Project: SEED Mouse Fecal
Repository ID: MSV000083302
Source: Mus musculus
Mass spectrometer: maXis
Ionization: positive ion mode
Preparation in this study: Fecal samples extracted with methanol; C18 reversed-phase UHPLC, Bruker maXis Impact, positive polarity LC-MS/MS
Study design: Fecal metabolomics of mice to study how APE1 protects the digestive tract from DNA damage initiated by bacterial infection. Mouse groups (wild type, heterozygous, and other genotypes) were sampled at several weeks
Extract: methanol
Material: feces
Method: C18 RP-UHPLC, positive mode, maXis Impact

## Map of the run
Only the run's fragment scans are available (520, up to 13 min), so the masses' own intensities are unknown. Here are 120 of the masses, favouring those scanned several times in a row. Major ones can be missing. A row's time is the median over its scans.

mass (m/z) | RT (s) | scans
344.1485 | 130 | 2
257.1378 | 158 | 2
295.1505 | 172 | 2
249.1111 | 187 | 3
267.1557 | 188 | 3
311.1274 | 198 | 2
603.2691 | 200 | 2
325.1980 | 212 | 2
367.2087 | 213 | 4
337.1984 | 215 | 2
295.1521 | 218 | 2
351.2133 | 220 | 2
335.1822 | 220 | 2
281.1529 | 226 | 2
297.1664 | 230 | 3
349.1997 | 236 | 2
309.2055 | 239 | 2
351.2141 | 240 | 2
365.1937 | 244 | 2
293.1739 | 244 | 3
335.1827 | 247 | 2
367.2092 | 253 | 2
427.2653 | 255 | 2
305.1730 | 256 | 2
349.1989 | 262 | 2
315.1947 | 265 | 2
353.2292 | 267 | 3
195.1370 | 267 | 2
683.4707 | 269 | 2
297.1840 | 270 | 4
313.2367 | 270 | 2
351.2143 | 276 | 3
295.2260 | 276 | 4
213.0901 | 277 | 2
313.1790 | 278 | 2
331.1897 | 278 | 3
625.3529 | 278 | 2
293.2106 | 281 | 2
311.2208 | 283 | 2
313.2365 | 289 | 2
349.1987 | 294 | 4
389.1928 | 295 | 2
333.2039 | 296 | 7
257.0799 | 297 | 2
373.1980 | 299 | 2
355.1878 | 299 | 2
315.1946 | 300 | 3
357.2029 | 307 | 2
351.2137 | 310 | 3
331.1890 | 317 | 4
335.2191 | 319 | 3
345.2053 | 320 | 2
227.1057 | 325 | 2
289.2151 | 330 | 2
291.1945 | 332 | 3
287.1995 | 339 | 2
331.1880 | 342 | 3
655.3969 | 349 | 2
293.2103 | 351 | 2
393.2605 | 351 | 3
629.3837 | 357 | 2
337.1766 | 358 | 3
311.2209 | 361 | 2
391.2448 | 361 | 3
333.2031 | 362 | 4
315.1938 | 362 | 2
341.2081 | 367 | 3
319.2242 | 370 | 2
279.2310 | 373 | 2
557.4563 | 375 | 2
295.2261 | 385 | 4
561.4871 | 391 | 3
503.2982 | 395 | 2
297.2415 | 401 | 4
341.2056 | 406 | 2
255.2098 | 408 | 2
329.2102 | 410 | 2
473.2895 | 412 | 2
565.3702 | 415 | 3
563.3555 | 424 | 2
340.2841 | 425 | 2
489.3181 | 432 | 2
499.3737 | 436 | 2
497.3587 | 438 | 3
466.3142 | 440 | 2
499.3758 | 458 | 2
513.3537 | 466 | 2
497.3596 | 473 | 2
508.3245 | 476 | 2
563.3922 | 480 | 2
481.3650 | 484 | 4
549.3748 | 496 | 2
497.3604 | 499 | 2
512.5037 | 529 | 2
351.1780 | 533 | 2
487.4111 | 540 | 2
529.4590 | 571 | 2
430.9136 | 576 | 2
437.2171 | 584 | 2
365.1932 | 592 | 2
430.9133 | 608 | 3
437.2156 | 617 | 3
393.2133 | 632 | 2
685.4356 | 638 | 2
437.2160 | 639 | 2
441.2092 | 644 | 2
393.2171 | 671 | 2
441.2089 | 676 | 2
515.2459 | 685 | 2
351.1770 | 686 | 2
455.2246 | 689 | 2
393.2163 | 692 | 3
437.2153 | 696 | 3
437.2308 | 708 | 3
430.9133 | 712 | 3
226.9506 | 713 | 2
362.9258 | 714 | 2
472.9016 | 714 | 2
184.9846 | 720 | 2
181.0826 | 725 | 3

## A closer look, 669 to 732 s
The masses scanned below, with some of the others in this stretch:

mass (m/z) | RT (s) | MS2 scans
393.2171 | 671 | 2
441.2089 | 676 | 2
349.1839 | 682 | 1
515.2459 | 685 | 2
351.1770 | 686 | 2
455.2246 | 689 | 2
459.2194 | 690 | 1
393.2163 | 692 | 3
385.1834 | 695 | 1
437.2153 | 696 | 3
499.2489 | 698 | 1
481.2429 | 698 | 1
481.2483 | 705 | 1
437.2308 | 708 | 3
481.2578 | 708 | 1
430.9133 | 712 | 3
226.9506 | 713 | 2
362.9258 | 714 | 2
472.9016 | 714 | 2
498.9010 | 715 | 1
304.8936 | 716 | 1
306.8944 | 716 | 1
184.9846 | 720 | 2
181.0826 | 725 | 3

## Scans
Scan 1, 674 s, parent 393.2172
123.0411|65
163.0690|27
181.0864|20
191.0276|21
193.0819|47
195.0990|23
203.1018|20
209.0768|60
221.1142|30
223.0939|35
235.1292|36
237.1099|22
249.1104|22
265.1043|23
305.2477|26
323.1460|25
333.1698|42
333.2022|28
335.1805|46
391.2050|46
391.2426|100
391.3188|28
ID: Not annotated.

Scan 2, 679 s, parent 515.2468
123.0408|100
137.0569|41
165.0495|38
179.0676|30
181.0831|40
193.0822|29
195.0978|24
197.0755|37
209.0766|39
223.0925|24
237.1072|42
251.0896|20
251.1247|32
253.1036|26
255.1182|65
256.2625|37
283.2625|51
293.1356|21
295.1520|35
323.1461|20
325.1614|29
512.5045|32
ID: Best ion formula, uncertain: C21H35N6O9+. This spectrum alone may not be enough to confirm it.
Fragment ions:
165.0495 = C4H9N2O5+
179.0676 = C8H9N3O2+•
193.0822 = C7H9N6O+
195.0978 = C7H11N6O+
197.0755 = C5H13N2O6+
209.0766 = C7H9N6O2+
223.0925 = C8H11N6O2+
251.0896 = C13H15O5+
251.1247 = C12H17N3O3+•
253.1036 = C9H13N6O3+
293.1356 = C16H21O5+
295.1520 = C16H23O5+
323.1461 = C17H23O6+

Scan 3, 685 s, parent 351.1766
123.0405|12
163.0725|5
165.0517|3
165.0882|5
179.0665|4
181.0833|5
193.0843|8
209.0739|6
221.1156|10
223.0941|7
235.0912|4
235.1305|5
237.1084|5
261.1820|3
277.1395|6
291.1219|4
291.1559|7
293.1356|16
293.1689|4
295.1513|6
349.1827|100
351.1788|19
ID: Best ion formula, uncertain: C17H28NaO6+. This spectrum alone may not be enough to confirm it. Much of the strong signal is not assigned to this ion.

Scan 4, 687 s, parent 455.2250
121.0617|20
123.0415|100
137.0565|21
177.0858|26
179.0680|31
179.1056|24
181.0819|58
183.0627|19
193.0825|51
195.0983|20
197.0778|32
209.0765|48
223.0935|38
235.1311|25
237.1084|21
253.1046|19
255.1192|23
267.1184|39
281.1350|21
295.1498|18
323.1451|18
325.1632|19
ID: Likely formula C21H36O9 ([M+Na]+, ion C21H36NaO9+).
Fragment ions:
121.0617 = C6H10NaO+
137.0565 = C6H10NaO2+
179.1056 = C11H15O2+
181.0819 = C8H14NaO3+
193.0825 = C9H14NaO3+
195.0983 = C9H16NaO3+
197.0778 = C8H14NaO4+
209.0765 = C9H14NaO4+
223.0935 = C10H16NaO4+
235.1311 = C14H19O3+
237.1084 = C11H18NaO4+
253.1046 = C13H17O5+
255.1192 = C11H20NaO5+
267.1184 = C12H20NaO5+
281.1350 = C13H22NaO5+
295.1498 = C14H24NaO5+
323.1451 = C15H24NaO6+
325.1632 = C17H25O6+

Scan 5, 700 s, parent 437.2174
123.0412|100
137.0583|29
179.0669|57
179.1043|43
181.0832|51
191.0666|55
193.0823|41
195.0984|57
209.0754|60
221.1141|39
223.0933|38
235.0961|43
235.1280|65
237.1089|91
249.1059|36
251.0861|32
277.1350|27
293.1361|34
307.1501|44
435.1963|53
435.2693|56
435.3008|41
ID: Best ion formula, uncertain: C24H29N4O4+.
Fragment ions:
137.0583 = C8H9O2+
179.0669 = C8H9N3O2+•
179.1043 = C9H13N3O+•
181.0832 = C8H11N3O2+•
195.0984 = C9H13N3O2+•
221.1141 = C11H15N3O2+•
223.0933 = C10H13N3O3+•
235.0961 = C14H11N4+
237.1089 = C11H15N3O3+•
293.1361 = C14H19N3O4+•
307.1501 = C15H21N3O4+•

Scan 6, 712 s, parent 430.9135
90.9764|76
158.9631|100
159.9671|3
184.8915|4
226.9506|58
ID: Likely salt cluster ion.

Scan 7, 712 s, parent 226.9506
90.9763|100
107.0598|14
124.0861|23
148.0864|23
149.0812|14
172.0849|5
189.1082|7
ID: Unknown.

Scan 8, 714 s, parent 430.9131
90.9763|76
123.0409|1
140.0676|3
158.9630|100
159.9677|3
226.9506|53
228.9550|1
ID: Likely salt cluster ion.

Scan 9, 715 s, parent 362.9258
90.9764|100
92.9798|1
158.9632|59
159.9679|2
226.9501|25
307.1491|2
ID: Likely salt cluster ion.

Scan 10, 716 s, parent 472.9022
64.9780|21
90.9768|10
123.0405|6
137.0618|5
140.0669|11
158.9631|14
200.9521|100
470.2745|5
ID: Likely inorganic or metal-containing ion.

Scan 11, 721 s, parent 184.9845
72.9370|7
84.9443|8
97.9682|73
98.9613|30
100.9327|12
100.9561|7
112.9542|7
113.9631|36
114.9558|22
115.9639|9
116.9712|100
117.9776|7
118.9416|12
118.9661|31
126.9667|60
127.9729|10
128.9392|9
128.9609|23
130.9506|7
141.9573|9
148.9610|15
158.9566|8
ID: Likely inorganic or metal-containing ion.

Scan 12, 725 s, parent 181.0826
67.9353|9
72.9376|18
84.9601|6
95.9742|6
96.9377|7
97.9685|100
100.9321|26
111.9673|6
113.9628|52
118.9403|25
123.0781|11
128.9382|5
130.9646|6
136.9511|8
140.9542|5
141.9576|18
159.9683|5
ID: Likely inorganic or metal-containing ion.

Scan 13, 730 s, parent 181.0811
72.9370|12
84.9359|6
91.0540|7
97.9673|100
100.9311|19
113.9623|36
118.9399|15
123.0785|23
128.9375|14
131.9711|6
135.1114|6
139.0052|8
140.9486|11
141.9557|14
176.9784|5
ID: Likely inorganic or metal-containing ion.

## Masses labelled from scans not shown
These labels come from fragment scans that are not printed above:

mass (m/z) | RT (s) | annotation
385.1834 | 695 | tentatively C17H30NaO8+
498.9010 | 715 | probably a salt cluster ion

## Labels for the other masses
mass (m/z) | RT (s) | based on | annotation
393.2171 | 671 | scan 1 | unlabelled
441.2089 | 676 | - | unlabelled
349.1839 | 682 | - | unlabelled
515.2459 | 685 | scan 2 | tentatively C21H35N6O9+
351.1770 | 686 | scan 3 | tentatively C17H28NaO6+ (the spectrum may be mixed)
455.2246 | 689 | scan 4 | probably C21H36O9 [M+Na]+
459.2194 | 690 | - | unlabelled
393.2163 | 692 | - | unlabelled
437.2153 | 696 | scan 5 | tentatively C24H29N4O4+
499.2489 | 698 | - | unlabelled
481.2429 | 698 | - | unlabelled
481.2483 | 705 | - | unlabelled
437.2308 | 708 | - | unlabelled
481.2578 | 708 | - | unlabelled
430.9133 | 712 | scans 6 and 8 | probably a salt cluster ion
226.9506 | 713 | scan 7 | unlabelled
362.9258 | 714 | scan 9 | probably a salt cluster ion
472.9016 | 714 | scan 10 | probably an inorganic or metal-containing ion
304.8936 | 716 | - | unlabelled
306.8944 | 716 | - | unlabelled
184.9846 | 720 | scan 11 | probably an inorganic or metal-containing ion
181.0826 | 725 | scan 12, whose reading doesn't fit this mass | unlabelled